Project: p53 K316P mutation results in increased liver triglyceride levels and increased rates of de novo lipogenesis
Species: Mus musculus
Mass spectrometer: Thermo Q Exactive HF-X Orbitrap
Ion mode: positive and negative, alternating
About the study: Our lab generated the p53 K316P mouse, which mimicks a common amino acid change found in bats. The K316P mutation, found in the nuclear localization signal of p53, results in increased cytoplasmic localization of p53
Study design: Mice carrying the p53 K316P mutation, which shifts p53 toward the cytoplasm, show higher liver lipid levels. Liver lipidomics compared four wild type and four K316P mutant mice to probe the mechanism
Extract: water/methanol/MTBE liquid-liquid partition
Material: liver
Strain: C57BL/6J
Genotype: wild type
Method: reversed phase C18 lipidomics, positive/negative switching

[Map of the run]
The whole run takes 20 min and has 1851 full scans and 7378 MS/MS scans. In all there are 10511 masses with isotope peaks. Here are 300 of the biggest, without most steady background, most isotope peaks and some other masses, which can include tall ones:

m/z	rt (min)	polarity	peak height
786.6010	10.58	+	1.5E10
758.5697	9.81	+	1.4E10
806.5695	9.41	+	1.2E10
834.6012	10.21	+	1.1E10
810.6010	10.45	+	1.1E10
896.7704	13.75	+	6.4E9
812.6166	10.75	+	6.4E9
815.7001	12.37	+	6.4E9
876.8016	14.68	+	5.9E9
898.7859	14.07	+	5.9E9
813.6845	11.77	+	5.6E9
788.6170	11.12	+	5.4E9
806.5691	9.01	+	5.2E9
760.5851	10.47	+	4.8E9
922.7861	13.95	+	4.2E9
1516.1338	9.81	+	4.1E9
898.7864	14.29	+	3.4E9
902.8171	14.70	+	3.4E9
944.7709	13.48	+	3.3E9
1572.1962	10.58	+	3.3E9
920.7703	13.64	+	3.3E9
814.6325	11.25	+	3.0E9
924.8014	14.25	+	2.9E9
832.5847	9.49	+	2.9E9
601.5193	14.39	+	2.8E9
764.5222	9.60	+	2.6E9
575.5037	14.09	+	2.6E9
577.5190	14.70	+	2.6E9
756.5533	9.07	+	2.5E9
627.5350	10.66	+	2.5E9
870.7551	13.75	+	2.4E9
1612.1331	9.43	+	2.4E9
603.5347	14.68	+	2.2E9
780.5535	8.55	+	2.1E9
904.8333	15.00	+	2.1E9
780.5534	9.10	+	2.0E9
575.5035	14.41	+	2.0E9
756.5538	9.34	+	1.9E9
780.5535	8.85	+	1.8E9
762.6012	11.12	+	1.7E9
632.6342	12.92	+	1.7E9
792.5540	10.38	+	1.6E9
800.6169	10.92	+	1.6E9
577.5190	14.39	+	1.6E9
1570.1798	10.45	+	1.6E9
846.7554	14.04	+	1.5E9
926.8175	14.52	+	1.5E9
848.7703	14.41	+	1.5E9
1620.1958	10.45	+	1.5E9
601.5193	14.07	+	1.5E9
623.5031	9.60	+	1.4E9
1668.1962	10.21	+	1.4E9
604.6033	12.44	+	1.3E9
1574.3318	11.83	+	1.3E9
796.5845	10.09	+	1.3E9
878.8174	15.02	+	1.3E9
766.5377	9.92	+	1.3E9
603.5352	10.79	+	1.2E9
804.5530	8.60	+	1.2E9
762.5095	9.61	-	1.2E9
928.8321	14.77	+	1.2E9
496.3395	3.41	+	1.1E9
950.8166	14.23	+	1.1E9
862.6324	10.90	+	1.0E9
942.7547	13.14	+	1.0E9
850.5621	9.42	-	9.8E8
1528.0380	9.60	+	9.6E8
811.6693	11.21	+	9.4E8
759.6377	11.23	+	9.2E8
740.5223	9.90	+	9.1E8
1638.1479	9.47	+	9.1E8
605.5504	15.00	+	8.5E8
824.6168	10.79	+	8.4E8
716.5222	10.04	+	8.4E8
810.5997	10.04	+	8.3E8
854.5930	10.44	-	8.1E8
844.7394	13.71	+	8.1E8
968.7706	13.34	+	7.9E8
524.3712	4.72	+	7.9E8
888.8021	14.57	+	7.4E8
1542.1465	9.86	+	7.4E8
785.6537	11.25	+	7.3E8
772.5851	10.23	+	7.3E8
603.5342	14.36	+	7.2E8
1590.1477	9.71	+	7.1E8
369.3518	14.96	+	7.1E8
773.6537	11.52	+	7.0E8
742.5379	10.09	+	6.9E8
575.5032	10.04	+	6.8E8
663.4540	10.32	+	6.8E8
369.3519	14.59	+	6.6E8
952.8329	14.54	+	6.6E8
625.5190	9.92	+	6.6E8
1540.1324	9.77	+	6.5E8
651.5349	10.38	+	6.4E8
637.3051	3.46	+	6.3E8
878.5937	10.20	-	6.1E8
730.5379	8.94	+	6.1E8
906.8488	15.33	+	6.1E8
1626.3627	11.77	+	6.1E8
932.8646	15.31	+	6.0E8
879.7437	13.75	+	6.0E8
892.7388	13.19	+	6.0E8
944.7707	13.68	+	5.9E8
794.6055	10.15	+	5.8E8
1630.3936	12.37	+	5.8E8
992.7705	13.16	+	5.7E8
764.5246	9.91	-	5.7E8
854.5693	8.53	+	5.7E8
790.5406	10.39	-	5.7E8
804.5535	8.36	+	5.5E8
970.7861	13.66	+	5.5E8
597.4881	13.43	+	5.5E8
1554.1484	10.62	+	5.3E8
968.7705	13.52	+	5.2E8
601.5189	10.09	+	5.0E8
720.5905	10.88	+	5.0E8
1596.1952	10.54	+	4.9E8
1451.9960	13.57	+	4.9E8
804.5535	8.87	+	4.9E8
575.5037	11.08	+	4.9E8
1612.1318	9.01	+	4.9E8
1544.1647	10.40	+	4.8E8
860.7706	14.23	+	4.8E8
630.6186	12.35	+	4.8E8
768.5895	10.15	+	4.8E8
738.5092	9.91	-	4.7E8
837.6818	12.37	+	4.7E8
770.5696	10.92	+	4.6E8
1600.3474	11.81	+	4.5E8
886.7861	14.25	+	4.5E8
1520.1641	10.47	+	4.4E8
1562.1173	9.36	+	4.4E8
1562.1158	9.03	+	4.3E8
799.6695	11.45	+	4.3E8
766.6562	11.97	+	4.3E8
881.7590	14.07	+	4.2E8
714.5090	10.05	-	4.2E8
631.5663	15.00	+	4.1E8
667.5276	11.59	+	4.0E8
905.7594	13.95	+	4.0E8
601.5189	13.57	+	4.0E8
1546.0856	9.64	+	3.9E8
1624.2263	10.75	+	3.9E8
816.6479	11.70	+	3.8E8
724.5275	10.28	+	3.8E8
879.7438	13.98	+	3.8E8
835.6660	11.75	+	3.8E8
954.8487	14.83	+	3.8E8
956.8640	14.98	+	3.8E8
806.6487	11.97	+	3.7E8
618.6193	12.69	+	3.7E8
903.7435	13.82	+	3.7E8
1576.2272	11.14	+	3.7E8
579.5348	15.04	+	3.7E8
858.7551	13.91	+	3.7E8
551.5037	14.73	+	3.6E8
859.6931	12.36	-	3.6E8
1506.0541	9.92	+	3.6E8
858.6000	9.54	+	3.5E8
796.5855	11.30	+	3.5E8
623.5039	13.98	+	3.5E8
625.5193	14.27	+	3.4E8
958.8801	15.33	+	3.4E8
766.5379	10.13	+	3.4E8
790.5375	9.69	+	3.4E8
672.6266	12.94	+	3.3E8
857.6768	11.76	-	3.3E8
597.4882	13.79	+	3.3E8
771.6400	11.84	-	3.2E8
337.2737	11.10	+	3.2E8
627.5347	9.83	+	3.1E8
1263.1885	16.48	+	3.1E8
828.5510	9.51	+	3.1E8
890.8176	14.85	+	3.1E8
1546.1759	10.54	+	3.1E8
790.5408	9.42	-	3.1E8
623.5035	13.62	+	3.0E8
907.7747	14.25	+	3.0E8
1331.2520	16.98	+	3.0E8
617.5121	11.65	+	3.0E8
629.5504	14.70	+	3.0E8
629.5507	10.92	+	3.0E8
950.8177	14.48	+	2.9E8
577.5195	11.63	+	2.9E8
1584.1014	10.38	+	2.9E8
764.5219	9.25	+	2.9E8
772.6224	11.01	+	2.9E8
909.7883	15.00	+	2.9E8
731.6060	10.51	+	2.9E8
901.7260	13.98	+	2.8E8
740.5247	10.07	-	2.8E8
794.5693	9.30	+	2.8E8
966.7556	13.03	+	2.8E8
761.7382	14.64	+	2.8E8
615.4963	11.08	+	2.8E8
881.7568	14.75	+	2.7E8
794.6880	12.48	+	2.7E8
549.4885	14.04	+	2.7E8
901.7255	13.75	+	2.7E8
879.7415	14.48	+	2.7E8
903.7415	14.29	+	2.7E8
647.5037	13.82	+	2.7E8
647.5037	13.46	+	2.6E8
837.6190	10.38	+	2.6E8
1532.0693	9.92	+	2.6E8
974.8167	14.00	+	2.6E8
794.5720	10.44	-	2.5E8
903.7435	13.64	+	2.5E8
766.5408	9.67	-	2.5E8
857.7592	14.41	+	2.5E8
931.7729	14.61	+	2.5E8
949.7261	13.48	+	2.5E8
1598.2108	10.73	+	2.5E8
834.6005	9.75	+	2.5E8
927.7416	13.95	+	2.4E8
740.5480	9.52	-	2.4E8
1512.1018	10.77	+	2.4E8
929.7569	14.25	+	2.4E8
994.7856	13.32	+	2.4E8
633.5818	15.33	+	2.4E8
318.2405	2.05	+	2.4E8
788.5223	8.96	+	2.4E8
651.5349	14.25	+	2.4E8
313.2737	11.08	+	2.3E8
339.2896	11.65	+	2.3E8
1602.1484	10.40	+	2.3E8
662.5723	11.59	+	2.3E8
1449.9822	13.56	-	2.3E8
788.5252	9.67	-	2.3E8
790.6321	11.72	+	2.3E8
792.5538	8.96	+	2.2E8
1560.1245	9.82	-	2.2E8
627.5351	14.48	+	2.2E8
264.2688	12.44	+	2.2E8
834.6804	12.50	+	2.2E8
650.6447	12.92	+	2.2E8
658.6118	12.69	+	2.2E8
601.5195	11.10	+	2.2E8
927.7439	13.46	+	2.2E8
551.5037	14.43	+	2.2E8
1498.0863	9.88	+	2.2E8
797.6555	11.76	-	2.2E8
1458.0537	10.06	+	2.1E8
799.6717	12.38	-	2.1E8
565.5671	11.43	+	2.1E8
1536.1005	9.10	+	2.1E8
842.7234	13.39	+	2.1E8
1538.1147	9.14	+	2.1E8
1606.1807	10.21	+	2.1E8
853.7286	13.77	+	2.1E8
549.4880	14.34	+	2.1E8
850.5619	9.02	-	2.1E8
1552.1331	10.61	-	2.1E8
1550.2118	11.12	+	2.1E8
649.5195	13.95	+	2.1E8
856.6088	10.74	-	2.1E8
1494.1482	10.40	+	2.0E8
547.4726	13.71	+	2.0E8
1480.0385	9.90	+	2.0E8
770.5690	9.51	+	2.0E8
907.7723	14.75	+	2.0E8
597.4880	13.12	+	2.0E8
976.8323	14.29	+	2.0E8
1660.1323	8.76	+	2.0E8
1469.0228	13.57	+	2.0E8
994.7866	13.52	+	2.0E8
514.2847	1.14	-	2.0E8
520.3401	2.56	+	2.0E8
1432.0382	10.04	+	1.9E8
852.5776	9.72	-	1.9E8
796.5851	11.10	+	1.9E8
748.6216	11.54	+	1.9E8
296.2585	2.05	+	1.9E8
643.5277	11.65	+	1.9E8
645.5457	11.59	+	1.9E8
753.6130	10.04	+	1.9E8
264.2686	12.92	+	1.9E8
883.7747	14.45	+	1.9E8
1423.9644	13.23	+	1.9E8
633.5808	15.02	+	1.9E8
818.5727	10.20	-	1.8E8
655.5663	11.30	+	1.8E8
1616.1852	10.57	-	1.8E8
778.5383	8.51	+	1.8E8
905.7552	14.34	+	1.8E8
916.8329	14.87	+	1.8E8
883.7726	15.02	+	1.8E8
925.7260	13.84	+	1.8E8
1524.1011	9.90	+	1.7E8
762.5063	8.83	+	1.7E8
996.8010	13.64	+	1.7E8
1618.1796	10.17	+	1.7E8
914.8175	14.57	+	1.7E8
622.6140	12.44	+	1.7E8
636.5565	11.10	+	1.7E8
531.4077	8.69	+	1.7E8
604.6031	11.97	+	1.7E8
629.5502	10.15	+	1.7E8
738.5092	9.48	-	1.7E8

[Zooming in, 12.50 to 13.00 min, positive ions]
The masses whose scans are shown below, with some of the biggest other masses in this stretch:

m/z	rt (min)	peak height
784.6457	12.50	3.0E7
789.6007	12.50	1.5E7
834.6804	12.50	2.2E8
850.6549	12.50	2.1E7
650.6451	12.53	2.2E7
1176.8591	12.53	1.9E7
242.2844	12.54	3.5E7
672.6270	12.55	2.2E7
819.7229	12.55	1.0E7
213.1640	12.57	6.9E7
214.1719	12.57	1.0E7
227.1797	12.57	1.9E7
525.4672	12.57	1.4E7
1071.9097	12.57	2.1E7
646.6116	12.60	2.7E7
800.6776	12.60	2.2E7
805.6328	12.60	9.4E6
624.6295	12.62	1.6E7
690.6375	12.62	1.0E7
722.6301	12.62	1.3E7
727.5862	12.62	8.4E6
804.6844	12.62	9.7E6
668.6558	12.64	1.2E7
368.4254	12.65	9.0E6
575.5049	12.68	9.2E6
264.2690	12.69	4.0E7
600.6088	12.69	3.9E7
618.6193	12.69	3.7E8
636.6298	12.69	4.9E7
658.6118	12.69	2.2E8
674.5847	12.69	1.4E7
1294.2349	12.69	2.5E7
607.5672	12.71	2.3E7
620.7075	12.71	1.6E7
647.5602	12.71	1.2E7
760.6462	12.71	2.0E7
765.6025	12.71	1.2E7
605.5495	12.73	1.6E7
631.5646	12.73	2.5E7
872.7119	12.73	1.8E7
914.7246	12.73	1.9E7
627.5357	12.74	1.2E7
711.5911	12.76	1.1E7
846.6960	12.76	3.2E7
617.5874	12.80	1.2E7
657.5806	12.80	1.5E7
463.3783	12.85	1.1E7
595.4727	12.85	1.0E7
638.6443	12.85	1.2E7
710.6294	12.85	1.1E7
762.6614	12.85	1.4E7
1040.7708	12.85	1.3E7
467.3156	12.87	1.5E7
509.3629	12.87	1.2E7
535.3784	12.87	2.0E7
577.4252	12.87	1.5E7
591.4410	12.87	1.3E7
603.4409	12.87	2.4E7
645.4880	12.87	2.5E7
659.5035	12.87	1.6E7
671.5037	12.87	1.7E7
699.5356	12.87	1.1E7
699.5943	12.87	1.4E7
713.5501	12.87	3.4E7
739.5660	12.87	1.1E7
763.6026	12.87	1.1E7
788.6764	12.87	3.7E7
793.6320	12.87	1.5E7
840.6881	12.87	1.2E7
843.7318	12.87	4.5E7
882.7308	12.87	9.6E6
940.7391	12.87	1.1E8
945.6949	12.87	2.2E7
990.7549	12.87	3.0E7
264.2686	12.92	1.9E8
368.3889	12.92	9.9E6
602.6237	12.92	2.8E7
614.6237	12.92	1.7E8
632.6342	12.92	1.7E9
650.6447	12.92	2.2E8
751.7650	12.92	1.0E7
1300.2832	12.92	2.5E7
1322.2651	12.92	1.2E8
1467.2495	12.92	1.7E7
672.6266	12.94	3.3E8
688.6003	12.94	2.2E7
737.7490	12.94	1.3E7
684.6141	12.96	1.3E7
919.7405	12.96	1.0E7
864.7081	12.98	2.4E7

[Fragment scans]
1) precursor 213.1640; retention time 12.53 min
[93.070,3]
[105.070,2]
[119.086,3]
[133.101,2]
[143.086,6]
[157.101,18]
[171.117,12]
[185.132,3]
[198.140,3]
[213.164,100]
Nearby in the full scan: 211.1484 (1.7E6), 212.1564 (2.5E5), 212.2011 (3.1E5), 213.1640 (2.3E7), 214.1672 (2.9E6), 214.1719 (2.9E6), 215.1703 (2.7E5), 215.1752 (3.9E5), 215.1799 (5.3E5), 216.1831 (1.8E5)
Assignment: Tentative composition C16H21+.
Peaks:
  213.164: C16H21+ precursor
  198.140: C15H18+•
  185.132: C14H17+ (loss of C2H4)
  171.117: C13H15+ (loss of C3H6)
  157.101: C12H13+ (loss of C4H8)
  143.086: C11H11+ (loss of C5H10)
  133.101: C10H13+ (loss of C6H8)
  119.086: C9H11+ (loss of C7H10)
  105.070: C8H9+
  93.070: C7H9+

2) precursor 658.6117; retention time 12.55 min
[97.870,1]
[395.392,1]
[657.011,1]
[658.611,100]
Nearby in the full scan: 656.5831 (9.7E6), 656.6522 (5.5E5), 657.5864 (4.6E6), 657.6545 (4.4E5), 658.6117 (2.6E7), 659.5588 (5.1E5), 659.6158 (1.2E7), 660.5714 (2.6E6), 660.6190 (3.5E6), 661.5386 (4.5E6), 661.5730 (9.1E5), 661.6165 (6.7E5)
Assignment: The ion is C41H81NNaO3+. This ion alone may not settle the call.

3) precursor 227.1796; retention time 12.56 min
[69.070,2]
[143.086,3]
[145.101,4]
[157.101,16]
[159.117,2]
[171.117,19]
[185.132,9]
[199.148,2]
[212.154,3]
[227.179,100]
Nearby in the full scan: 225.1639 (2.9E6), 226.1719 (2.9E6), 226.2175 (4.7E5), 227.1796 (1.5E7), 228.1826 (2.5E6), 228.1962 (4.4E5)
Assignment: The ion is C17H23+.
Peaks:
  227.179: C17H23+ precursor
  199.148: C15H19+ (loss of C2H4)
  185.132: C14H17+ (loss of C3H6)
  171.117: C13H15+ (loss of C4H8)
  159.117: C12H15+ (loss of C5H8)
  157.101: C12H13+ (loss of C5H10)
  145.101: C11H13+ (loss of C6H10)
  143.086: C11H11+ (loss of C6H12)
  69.070: C5H9+

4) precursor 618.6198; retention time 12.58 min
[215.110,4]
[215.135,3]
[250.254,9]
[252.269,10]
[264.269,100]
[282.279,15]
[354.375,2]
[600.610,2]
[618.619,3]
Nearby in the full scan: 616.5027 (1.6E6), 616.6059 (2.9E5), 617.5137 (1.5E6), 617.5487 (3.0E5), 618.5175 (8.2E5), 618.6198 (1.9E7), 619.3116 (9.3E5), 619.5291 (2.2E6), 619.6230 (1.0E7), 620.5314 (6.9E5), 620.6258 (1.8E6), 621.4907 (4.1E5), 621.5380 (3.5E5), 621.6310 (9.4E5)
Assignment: Fragments are those of a ceramide. Mass fits Cer 18:1;O2/23:0, C41H81NO3, as [M+H-H2O]+.
Peaks:
  618.619: C41H80NO2+ precursor
  282.279: C18H36NO+
  264.269: C18H34N+
  252.269: C17H34N+
  250.254: C17H32N+

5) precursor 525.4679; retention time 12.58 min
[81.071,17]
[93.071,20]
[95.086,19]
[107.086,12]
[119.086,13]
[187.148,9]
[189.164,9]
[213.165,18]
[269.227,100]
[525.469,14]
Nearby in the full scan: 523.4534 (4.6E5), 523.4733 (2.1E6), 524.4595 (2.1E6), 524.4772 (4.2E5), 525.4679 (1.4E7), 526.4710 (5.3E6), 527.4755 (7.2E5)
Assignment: Tentatively VAE 16:0, CCCCCCCCCCCCCCCC(=O)OCC=C(C)C=CC=C(C)C=CC1=C(C)CCCC1(C)C or a related isomer (C36H60O2, [M+H]+). Class: Prenol lipids.
Peaks:
  525.469: C36H61O2+ precursor
  269.227: C20H29+
  213.165: C16H21+
  189.164: C14H21+
  187.148: C14H19+
  119.086: C9H11+
  107.086: C8H11+
  95.086: C7H11+
  93.071: C7H9+
  81.071: C6H9+

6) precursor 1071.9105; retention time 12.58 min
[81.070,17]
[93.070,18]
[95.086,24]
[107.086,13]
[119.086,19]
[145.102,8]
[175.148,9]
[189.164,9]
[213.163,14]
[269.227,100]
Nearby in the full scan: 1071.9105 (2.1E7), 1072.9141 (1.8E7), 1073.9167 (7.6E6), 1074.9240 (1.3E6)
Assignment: Elutes with scan 5, and together they fit one molecule, C36H60O2, as [M+H]+ there and [2M+Na]+ here. That would make the ion C72H120NaO4+.
Peaks:
  269.227: C20H29+
  189.164: C14H21+
  175.148: C13H19+
  145.102: C11H13+
  119.086: C9H11+
  107.086: C8H11+
  95.086: C7H11+
  93.070: C7H9+
  81.070: C6H9+

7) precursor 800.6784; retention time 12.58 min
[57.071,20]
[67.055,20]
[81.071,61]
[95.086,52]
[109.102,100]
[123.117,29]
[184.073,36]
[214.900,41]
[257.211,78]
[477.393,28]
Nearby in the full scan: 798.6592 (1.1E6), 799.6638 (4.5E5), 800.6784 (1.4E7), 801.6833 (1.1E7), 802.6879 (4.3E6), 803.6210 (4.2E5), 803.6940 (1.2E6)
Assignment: By mass alone: 123.117 C9H15+, 109.102 C8H13+, 95.086 C7H11+, 81.071 C6H9+, 67.055 C5H7+, 57.071 C4H9+. No confident formula. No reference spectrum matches.

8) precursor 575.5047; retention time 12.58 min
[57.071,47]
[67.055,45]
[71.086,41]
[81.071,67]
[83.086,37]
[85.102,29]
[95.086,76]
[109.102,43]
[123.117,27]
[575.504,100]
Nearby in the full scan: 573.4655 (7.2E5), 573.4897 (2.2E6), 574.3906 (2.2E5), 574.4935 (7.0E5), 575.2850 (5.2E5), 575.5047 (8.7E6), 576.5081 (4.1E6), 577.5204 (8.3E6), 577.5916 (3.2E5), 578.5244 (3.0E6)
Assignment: The ion is C37H67O4+. Class: Glycerolipids.
Peaks:
  575.504: C37H67O4+ precursor
  123.117: C9H15+
  109.102: C8H13+
  95.086: C7H11+
  85.102: C6H13+
  83.086: C6H11+
  81.071: C6H9+
  71.086: C5H11+
  67.055: C5H7+
  57.071: C4H9+

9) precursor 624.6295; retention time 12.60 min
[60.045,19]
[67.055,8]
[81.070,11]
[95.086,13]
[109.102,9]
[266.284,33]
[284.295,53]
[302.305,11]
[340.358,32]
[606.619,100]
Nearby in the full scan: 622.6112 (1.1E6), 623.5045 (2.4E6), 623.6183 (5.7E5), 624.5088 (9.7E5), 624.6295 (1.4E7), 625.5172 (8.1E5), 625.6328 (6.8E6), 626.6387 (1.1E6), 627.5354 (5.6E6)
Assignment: Lipid Cer 40:0;O2 (C40H81NO3, [M+H]+), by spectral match. Class: ceramide.
Peaks:
  606.619: C40H80NO2+ (loss of H2O)
  340.358: C22H46NO+
  302.305: C18H40NO2+
  284.295: C18H38NO+
  266.284: C18H36N+
  109.102: C8H13+
  95.086: C7H11+

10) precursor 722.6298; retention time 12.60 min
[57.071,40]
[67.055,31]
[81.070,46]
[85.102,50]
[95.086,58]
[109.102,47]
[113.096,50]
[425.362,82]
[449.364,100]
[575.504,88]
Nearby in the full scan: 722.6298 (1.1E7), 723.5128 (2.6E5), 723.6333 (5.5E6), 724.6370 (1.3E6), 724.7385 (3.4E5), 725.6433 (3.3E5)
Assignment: [M+NH4]+ of TG 41:2, C44H80O6 (rule-based lipid annotation).
Peaks:
  575.504: C37H67O4+
  449.364: C28H49O4+
  425.362: C26H49O4+
  113.096: C7H13O+
  109.102: C8H13+
  95.086: C7H11+
  85.102: C6H13+
  81.070: C6H9+
  67.055: C5H7+
  57.071: C4H9+

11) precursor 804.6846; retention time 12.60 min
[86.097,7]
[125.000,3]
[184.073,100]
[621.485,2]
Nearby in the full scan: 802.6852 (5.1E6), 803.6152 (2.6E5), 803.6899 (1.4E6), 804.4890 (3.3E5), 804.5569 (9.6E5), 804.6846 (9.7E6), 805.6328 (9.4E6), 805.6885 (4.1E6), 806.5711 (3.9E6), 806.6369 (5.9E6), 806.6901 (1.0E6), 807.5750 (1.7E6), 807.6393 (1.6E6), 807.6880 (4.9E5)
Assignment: Lipid: PC O-38:0 (C46H94NO7P, [M+H]+). Only the total of carbons and double bonds is known.
Peaks:
  184.073: C5H15NO4P+
  86.097: C5H12N+

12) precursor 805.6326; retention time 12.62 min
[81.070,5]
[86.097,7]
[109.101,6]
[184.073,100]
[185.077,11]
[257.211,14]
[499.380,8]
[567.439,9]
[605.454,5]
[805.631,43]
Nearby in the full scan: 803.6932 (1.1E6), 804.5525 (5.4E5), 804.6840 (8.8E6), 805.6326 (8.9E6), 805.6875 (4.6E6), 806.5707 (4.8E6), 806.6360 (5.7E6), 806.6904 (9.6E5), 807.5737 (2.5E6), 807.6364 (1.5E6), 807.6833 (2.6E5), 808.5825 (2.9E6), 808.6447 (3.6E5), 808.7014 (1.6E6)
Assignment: By mass alone: 109.101 C8H13+, 86.097 C5H12N+, 81.070 C6H9+. No confident formula. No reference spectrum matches.

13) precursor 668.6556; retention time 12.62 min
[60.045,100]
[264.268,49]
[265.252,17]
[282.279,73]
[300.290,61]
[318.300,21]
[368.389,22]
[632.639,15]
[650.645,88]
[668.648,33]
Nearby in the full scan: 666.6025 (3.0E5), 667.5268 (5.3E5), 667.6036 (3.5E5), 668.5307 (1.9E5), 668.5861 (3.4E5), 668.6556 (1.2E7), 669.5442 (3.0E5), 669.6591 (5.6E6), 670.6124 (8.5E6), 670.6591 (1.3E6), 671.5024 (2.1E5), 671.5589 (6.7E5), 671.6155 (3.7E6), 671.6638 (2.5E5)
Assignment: Likely the lipid Cer 42:0;O3 (C42H85NO4, [M+H]+).
Peaks:
  650.645: C42H84NO3+ (loss of H2O)
  632.639: C42H82NO2+ (loss of 2 H2O)
  368.389: C24H50NO+
  318.300: C18H40NO3+
  300.290: C18H38NO2+
  282.279: C18H36NO+
  264.268: C18H34N+
  60.045: C2H6NO+

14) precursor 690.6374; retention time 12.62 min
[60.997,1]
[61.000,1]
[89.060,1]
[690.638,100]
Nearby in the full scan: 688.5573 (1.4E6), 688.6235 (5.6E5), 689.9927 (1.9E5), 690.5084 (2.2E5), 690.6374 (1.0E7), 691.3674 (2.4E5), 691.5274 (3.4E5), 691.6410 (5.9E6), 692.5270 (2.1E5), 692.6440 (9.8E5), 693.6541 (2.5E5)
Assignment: Comes out with scan 13, and together they fit one molecule, C42H85NO4, as [M+H]+ there and [M+Na]+ here. So this ion is probably C42H85NNaO4+.

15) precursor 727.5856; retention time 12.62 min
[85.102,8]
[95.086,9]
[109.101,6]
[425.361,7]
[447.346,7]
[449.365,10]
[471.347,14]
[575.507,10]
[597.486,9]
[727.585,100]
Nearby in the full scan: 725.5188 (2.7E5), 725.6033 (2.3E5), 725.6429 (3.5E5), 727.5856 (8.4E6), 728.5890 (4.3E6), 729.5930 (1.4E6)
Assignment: Elutes with scan 10, and together they fit one molecule, C44H80O6, as [M+NH4]+ there and [M+Na]+ here. So this ion is probably C44H80NaO6+.
Peaks:
  727.585: C44H80NaO6+ precursor
  597.486: C37H66NaO4+
  575.507: C37H67O4+
  471.347: C28H48NaO4+
  449.365: C28H49O4+
  447.346: C26H48NaO4+
  425.361: C24H50NaO4+
  109.101: C8H13+
  95.086: C7H11+
  85.102: C6H13+

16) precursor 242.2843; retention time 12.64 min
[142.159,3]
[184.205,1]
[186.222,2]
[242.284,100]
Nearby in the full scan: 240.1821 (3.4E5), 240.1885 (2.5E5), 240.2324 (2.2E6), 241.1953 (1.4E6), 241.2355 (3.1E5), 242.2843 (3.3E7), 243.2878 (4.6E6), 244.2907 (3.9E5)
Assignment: Likely Tetrabutylammonium, CCCC[N+](CCCC)(CCCC)CCCC or a close isomer (C16H36N, [M]+). Class: Organonitrogen compounds.
Chance of each structure for C16H36N [M]+:
  Tetrabutylammonium, CCCC[N+](CCCC)(CCCC)CCCC, p=0.48
  something else, p=0.52
Peaks:
  242.284: C16H36N+ precursor
  186.222: C12H28N+ (loss of C4H8)
  142.159: C9H20N+

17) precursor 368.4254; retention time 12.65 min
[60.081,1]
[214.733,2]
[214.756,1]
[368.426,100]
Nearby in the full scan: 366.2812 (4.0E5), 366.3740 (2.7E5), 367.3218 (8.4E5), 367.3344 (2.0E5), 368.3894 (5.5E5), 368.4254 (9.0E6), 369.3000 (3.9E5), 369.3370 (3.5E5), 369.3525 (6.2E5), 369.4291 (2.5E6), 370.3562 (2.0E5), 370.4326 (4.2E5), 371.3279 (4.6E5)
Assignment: Tentative composition C25H54N+. This scan alone may not settle the call.

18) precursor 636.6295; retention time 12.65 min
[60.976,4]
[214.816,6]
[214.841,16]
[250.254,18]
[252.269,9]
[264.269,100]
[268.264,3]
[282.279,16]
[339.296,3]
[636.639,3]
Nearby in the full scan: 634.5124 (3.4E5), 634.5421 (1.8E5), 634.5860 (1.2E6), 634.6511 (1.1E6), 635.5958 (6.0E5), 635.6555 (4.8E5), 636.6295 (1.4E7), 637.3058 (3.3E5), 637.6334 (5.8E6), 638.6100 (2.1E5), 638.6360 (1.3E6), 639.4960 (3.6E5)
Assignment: Elutes with scan 2, and the two masses fit one molecule, C41H81NO3, as [M+Na]+ there and [M+H]+ here. Level 3: Cer 18:1;O2/23:0 | C41H81NO3 | [M+H]+.
Peaks:
  282.279: C18H36NO+
  264.269: C18H34N+
  252.269: C17H34N+
  250.254: C17H32N+

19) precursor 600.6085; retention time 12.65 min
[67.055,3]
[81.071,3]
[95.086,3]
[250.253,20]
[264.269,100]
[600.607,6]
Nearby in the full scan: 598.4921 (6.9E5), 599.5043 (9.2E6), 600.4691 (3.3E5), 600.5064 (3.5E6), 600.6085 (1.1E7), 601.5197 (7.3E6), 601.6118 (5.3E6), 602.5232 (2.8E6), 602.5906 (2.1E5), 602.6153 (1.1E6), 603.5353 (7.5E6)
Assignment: Appears at about the same time as scan 4, and together they fit one molecule, C41H81NO3, as [M+H-H2O]+ there and [M+H-2H2O]+ here. That would make the ion C41H78NO+.
Peaks:
  600.607: C41H78NO+ precursor
  264.269: C18H34N+
  250.253: C17H32N+

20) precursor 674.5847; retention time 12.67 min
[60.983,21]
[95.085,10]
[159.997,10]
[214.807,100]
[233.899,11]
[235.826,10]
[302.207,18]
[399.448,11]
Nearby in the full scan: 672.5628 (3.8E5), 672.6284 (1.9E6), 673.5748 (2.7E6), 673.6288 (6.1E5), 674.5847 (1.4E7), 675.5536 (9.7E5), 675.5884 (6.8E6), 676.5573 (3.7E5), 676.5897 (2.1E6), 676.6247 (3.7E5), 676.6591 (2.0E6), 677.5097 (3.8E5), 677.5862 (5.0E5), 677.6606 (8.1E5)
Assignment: Elutes with scan 18, and together they fit one molecule, C41H81NO3, as [M+H]+ there and [M+K]+ here. The ion is then C41H81KNO3+.

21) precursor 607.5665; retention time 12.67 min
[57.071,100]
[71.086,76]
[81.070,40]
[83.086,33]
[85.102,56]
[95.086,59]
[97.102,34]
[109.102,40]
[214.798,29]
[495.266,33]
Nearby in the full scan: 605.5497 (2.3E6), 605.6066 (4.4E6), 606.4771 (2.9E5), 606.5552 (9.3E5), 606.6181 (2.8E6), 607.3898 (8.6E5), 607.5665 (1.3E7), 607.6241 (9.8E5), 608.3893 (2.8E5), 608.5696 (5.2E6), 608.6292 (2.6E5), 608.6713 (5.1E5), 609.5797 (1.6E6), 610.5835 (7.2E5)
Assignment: Likely formula C39H76O5 ([M+H-H2O]+, ion C39H75O4+). Class: Glycerolipids.
Peaks:
  109.102: C8H13+
  97.102: C7H13+
  95.086: C7H11+
  85.102: C6H13+
  83.086: C6H11+
  81.070: C6H9+
  71.086: C5H11+
  57.071: C4H9+

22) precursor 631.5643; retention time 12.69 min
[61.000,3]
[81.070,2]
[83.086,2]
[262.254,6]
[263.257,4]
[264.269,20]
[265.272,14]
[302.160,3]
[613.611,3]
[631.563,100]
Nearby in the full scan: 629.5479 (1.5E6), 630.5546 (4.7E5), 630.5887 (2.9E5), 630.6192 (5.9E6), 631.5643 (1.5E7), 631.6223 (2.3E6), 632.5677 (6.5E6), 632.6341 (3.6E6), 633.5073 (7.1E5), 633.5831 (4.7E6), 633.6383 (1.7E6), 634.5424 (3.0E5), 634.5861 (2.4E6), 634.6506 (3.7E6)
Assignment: By mass alone: 83.086 C6H11+, 81.070 C6H9+. No confident formula. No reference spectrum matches.

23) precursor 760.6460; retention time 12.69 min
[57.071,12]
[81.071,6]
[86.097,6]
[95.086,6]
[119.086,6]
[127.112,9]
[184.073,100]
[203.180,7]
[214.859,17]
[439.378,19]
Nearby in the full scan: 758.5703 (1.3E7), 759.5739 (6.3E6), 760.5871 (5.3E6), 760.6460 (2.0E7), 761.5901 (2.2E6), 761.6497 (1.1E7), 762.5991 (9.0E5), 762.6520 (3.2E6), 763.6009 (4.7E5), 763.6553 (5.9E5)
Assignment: By mass alone: 127.112 C8H15O+, 119.086 C9H11+, 95.086 C7H11+, 86.097 C5H12N+, 81.071 C6H9+, 57.071 C4H9+. No confident formula. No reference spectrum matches.

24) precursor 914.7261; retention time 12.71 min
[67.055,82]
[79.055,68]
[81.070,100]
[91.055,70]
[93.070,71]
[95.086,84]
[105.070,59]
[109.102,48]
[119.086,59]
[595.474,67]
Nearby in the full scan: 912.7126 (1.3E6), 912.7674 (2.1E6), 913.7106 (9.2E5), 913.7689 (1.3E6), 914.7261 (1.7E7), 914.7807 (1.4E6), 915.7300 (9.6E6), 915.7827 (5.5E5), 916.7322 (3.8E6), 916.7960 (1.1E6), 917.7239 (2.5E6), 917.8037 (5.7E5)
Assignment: Tentative composition C59H96NO6+.
Peaks:
  595.474: C39H63O4+
  119.086: C9H11+
  109.102: C8H13+
  105.070: C8H9+
  95.086: C7H11+
  93.070: C7H9+
  91.055: C7H7+
  81.070: C6H9+
  79.055: C6H7+
  67.055: C5H7+

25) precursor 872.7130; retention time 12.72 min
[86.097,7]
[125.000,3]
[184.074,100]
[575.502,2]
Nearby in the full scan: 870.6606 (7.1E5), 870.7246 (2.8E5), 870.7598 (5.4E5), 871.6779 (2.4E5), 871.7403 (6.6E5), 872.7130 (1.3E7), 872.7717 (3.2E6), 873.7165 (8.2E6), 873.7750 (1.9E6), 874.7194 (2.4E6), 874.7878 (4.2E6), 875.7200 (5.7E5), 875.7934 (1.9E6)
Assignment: Lipid: PC 42:1 (C50H98NO8P, [M+H]+).
Peaks:
  184.074: C5H15NO4P+
  86.097: C5H12N+

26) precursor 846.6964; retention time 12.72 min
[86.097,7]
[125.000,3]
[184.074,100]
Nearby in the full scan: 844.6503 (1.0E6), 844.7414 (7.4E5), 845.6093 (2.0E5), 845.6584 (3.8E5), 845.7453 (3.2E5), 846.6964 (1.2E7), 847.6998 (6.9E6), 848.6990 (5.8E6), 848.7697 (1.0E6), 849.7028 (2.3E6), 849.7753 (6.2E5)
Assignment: PC 40:0, C48H96NO8P, [M+H]+; phosphatidylcholine by its class-specific fragments.
Peaks:
  184.074: C5H15NO4P+
  86.097: C5H12N+

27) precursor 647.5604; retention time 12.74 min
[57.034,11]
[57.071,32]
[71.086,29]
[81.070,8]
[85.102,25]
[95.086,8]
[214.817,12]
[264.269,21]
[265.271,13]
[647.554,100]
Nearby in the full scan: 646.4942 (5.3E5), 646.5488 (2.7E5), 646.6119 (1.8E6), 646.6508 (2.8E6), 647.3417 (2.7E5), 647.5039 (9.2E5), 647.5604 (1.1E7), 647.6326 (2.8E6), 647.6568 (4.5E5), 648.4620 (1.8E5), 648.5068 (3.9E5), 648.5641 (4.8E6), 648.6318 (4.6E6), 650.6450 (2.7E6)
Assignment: By mass alone: 95.086 C7H11+, 85.102 C6H13+, 81.070 C6H9+, 71.086 C5H11+, 57.071 C4H9+, 57.034 C3H5O+. No confident formula. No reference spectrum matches.

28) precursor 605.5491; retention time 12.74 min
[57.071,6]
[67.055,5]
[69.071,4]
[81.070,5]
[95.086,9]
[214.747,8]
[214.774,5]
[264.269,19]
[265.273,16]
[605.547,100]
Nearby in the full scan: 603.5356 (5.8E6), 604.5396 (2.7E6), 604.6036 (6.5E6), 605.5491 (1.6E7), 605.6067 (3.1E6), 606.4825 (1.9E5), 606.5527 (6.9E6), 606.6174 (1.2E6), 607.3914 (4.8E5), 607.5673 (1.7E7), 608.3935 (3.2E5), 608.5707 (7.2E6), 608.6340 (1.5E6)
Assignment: By mass alone: 95.086 C7H11+, 81.070 C6H9+, 69.071 C5H9+, 67.055 C5H7+, 57.071 C4H9+. No confident formula. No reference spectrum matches.

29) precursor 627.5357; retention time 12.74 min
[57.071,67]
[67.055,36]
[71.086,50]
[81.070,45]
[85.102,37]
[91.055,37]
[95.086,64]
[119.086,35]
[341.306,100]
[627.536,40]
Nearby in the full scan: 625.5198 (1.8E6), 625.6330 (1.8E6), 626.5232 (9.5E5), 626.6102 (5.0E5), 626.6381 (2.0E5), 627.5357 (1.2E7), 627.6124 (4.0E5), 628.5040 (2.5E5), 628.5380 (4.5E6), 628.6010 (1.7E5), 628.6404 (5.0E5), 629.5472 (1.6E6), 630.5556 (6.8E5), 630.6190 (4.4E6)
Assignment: Tentative composition C41H71O4+.
Peaks:
  627.536: C41H71O4+ precursor
  341.306: C21H41O3+
  119.086: C9H11+
  95.086: C7H11+
  91.055: C7H7+
  85.102: C6H13+
  81.070: C6H9+
  71.086: C5H11+
  67.055: C5H7+
  57.071: C4H9+

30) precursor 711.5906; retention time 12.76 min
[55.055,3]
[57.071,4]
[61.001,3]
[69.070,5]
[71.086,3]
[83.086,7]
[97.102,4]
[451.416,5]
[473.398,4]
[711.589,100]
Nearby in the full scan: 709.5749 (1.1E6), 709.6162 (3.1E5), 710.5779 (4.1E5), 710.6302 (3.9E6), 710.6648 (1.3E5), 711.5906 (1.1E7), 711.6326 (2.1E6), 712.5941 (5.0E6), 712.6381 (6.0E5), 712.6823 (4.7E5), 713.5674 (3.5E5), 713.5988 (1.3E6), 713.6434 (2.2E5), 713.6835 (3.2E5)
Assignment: By mass alone: 97.102 C7H13+, 83.086 C6H11+, 71.086 C5H11+, 69.070 C5H9+, 57.071 C4H9+, 55.055 C4H7+. Ranked ion formulas (unconfirmed): C46H79O5+ 0.36; C41H79N2O7+ 0.12. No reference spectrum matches.

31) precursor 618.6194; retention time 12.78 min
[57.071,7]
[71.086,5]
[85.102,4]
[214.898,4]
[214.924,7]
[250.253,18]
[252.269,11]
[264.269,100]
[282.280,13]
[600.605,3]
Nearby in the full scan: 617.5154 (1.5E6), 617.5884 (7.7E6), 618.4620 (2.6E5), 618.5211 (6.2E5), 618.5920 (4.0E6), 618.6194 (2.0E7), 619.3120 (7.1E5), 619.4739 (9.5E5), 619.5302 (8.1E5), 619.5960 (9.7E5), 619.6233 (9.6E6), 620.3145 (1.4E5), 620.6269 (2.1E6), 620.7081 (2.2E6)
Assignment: The fragments point to ceramide: Cer 18:1;O2/23:0, C41H81NO3, [M+H-H2O]+.
Peaks:
  282.280: C18H36NO+
  264.269: C18H34N+
  252.269: C17H34N+
  250.253: C17H32N+
  71.086: C5H11+
  57.071: C4H9+

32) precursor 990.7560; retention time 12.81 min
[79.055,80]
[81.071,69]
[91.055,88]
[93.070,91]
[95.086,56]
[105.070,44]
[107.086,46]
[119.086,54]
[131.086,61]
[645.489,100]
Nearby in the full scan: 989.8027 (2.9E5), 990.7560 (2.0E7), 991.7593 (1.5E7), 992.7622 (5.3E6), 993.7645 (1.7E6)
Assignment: Likely formula C65H96O6 ([M+NH4]+, ion C65H100NO6+). Class: Glycerolipids.
Peaks:
  645.489: C43H65O4+
  131.086: C10H11+
  119.086: C9H11+
  107.086: C8H11+
  105.070: C8H9+
  95.086: C7H11+
  93.070: C7H9+
  91.055: C7H7+
  81.071: C6H9+
  79.055: C6H7+

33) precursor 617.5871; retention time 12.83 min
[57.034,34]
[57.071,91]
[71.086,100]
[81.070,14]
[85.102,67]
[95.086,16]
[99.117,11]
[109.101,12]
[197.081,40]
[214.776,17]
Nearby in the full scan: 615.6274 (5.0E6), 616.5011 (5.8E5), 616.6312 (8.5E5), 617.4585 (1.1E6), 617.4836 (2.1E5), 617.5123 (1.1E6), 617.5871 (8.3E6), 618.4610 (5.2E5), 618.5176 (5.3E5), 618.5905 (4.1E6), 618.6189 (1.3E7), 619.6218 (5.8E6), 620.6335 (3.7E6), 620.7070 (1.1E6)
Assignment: Ranked ion formulas (unconfirmed): C41H77O3+ 0.76. If right, neutral C41H76O3, [M+H]+. Under C41H77O3+: assigned ions: 109.101 C8H13+, 99.117 C7H15+, 95.086 C7H11+, 85.102 C6H13+, 81.070 C6H9+, 71.086 C5H11+, 57.071 C4H9+, 57.034 C3H5O+. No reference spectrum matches.

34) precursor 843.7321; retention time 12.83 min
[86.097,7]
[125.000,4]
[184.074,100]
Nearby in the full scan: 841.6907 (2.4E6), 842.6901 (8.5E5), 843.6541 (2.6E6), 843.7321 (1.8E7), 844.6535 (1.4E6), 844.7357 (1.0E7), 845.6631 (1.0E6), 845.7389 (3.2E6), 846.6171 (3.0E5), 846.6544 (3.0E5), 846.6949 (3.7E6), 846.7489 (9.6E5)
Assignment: The ion is C49H100N2O6P+. Class: Sphingolipids.
Peaks:
  184.074: C5H15NO4P+
  86.097: C5H12N+

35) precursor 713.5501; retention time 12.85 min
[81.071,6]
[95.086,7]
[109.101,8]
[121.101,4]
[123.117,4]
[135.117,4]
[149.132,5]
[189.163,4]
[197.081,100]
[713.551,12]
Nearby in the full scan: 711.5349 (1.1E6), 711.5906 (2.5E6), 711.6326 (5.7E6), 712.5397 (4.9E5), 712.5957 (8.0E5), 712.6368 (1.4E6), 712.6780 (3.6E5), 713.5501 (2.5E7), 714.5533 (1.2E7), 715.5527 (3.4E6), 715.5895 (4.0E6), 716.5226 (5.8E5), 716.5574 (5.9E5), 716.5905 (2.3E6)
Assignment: Tentative composition C48H73O4+.
Peaks:
  713.551: C48H73O4+ precursor
  197.081: C10H13O4+
  149.132: C11H17+
  135.117: C10H15+
  121.101: C9H13+
  109.101: C8H13+
  95.086: C7H11+
  81.071: C6H9+

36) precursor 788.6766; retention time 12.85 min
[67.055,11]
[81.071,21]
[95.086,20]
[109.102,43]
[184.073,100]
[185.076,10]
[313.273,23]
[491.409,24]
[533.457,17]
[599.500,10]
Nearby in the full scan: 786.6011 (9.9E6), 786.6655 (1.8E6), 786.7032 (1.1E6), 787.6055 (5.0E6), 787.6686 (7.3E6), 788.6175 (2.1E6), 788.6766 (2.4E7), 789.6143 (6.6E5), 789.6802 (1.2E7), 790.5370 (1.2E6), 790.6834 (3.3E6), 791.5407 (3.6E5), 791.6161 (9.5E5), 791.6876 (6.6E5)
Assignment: By mass alone: 109.102 C8H13+, 95.086 C7H11+, 81.071 C6H9+, 67.055 C5H7+. No confident formula. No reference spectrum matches.

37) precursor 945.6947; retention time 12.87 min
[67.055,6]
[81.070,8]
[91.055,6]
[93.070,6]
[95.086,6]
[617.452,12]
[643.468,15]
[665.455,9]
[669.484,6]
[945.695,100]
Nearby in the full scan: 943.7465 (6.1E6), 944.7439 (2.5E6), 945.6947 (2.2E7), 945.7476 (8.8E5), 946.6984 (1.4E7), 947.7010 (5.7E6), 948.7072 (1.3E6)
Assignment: Tentative composition C61H94NaO6+. Class: Glycerolipids.
Peaks:
  945.695: C61H94NaO6+ precursor
  665.455: C43H62NaO4+
  95.086: C7H11+
  93.070: C7H9+
  91.055: C7H7+
  81.070: C6H9+
  67.055: C5H7+

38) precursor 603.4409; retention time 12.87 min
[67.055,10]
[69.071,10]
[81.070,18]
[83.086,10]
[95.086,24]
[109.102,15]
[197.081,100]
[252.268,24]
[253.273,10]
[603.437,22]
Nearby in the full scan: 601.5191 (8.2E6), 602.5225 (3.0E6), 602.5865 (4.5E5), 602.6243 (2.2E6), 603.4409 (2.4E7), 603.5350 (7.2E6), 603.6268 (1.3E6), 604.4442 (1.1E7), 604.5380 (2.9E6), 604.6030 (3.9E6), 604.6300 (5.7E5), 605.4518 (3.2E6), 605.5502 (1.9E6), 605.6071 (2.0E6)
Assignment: Tentative composition C40H59O4+.
Peaks:
  603.437: C40H59O4+ precursor
  197.081: C10H13O4+
  109.102: C8H13+
  95.086: C7H11+
  83.086: C6H11+
  81.070: C6H9+
  69.071: C5H9+
  67.055: C5H7+

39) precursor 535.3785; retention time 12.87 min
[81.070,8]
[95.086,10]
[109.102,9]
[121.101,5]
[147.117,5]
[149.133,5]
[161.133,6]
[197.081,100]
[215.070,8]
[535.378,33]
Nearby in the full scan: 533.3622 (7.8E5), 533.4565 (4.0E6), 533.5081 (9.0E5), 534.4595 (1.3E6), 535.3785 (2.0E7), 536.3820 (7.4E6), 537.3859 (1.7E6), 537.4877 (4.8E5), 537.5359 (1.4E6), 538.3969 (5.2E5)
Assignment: Tentative composition C35H51O4+.
Peaks:
  535.378: C35H51O4+ precursor
  197.081: C10H13O4+
  161.133: C12H17+
  149.133: C11H17+
  147.117: C11H15+
  121.101: C9H13+
  109.102: C8H13+
  95.086: C7H11+
  81.070: C6H9+

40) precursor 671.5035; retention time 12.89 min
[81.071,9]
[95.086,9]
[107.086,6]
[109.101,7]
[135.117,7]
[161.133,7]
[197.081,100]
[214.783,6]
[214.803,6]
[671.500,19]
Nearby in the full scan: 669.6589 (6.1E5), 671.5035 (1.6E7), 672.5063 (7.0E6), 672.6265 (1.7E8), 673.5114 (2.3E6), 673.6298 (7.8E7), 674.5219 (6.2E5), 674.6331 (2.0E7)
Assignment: Ranked ion formulas (unconfirmed): C45H67O4+ 0.64. If right, neutral C45H66O4, [M+H]+. Under C45H67O4+: assigned product ions: 197.081 C10H13O4+, 161.133 C12H17+, 135.117 C10H15+, 109.101 C8H13+, 107.086 C8H11+, 95.086 C7H11+, 81.071 C6H9+. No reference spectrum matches.

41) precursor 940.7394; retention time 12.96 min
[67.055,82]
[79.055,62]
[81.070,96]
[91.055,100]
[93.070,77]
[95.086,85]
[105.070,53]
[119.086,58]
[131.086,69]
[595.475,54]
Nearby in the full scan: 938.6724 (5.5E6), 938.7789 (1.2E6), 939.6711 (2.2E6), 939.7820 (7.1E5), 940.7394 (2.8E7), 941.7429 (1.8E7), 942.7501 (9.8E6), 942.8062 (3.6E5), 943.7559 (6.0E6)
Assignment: triacylglycerol; TG 58:12; C61H94O6; [M+NH4]+.
Peaks:
  595.475: C39H63O4+
  131.086: C10H11+
  119.086: C9H11+
  105.070: C8H9+
  95.086: C7H11+
  93.070: C7H9+
  91.055: C7H7+
  81.070: C6H9+
  79.055: C6H7+
  67.055: C5H7+

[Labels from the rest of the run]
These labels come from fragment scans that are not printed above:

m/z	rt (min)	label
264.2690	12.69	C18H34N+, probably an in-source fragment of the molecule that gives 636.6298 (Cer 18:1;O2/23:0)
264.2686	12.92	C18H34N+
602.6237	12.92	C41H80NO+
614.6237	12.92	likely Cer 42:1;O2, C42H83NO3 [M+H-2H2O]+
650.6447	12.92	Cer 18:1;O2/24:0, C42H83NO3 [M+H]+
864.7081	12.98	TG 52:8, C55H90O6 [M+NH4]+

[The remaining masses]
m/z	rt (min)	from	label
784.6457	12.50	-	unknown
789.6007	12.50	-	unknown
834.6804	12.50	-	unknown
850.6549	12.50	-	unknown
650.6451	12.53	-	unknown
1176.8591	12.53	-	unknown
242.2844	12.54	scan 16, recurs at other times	likely Tetrabutylammonium or an isomer, C16H36N [M]+, usually a lab contaminant (perhaps background, or a peak's tail)
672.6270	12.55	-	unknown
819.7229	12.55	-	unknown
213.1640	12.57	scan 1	tentatively C16H21+
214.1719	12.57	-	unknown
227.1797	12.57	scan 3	C17H23+
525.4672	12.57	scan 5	tentatively VAE 16:0 or an isomer, C36H60O2 [M+H]+
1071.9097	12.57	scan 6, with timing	probably [2M+Na]+ of the molecule that gives 525.4672 (tentatively VAE 16:0 or an isomer)
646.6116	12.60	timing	probably [M+Na]+ of the molecule that gives 624.6295 (putatively Cer 40:0;O2)
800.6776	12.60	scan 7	unknown
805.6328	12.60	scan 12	unknown
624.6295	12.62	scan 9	putatively Cer 40:0;O2, C40H81NO3 [M+H]+
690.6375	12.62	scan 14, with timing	probably [M+Na]+ of the molecule that gives 668.6558 (likely Cer 42:0;O3)
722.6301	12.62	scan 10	TG 41:2, C44H80O6 [M+NH4]+
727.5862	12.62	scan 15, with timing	probably [M+Na]+ of the molecule that gives 722.6301 (TG 41:2)
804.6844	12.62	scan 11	PC O-38:0, C46H94NO7P [M+H]+
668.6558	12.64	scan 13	likely Cer 42:0;O3, C42H85NO4 [M+H]+
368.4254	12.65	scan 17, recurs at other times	tentatively C25H54N+ (perhaps background, or a peak's tail)
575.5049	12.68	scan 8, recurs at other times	C37H67O4+ (perhaps background, or a peak's tail)
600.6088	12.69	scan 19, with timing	probably [M+H-2H2O]+ of the molecule that gives 618.6193 (Cer 18:1;O2/23:0)
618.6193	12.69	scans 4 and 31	Cer 18:1;O2/23:0, C41H81NO3 [M+H-H2O]+
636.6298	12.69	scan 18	Cer 18:1;O2/23:0, C41H81NO3 [M+H]+
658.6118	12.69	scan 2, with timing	probably [M+Na]+ of the molecule that gives 636.6298 (Cer 18:1;O2/23:0)
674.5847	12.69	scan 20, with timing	probably [M+K]+ of the molecule that gives 636.6298 (Cer 18:1;O2/23:0)
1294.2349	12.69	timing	probably [2M+Na]+ of the molecule that gives 636.6298 (Cer 18:1;O2/23:0)
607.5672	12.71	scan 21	probably C39H76O5 [M+H-H2O]+
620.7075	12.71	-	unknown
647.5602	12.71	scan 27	unknown
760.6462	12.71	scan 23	unknown
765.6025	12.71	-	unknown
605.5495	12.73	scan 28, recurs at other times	unknown (perhaps background, or a peak's tail)
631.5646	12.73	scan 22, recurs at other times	unknown (perhaps background, or a peak's tail)
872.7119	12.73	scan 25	PC 42:1, C50H98NO8P [M+H]+
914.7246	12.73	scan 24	tentatively C59H96NO6+
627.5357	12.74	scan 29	tentatively C41H71O4+
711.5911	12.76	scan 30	unknown
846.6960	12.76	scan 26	PC 40:0, C48H96NO8P [M+H]+
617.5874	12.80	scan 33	unknown
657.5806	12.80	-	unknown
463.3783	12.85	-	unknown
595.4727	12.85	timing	probably an in-source fragment of the molecule that gives 940.7391 (TG 58:12)
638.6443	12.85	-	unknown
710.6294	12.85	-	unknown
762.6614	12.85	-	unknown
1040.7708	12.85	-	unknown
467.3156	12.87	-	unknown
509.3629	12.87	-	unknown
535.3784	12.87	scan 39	tentatively C35H51O4+
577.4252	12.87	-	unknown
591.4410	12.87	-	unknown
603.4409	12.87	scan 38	tentatively C40H59O4+
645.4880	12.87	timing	probably an in-source fragment of the molecule that gives 990.7549 (C65H96O6)
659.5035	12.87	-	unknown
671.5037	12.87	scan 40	unknown
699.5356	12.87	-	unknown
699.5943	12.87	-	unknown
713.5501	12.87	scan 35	tentatively C48H73O4+
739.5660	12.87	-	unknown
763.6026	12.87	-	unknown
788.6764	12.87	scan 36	unknown
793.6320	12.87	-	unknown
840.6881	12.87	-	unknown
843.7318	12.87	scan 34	C49H100N2O6P+
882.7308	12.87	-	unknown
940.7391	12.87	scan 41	TG 58:12, C61H94O6 [M+NH4]+
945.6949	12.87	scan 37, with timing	probably [M+Na]+ of the molecule that gives 940.7391 (TG 58:12)
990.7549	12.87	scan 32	probably C65H96O6 [M+NH4]+
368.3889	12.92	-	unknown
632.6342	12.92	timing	probably [M+H-H2O]+ of the molecule that gives 650.6447 (Cer 18:1;O2/24:0)
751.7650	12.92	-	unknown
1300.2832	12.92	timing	probably [2M+H]+ of the molecule that gives 650.6447 (Cer 18:1;O2/24:0)
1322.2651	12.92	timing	probably [2M+Na]+ of the molecule that gives 650.6447 (Cer 18:1;O2/24:0)
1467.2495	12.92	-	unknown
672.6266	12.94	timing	probably [M+Na]+ of the molecule that gives 650.6447 (Cer 18:1;O2/24:0)
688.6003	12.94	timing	probably [M+K]+ of the molecule that gives 650.6447 (Cer 18:1;O2/24:0)
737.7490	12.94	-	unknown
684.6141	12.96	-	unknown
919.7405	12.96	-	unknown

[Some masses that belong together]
- At 12.57 min, 2 masses probably come from one molecule, tentatively VAE 16:0 or an isomer (C36H60O2): 525.4672 [M+H]+ and 1071.9097 [2M+Na]+.
- At 12.62 min, 2 masses probably come from one molecule, putatively Cer 40:0;O2 (C40H81NO3): 624.6295 [M+H]+ and 646.6116 [M+Na]+.
- At 12.62 min, 2 masses probably come from one molecule, TG 41:2 (C44H80O6): 722.6301 [M+NH4]+ and 727.5862 [M+Na]+.
- At 12.64 min, 2 masses probably come from one molecule, likely Cer 42:0;O3 (C42H85NO4): 668.6558 [M+H]+ and 690.6375 [M+Na]+.
- At 12.69 min, 5 masses probably come from one molecule, Cer 18:1;O2/23:0 (C41H81NO3): 636.6298 [M+H]+, 658.6118 [M+Na]+, 674.5847 [M+K]+, 1294.2349 [2M+Na]+ and 264.2690 fragment.
- At 12.69 min, 2 masses probably come from one molecule, Cer 18:1;O2/23:0 (C41H81NO3): 618.6193 [M+H-H2O]+ and 600.6088 [M+H-2H2O]+.
- At 12.87 min, 3 masses probably come from one molecule, TG 58:12 (C61H94O6): 940.7391 [M+NH4]+, 945.6949 [M+Na]+ and 595.4727 fragment.
- At 12.87 min, 2 masses probably come from one molecule, C65H96O6: 990.7549 [M+NH4]+ and 645.4880 fragment.
- At 12.92 min, 6 masses probably come from one molecule, Cer 18:1;O2/24:0 (C42H83NO3): 650.6447 [M+H]+, 672.6266 [M+Na]+, 688.6003 [M+K]+, 632.6342 [M+H-H2O]+, 1300.2832 [2M+H]+ and 1322.2651 [2M+Na]+.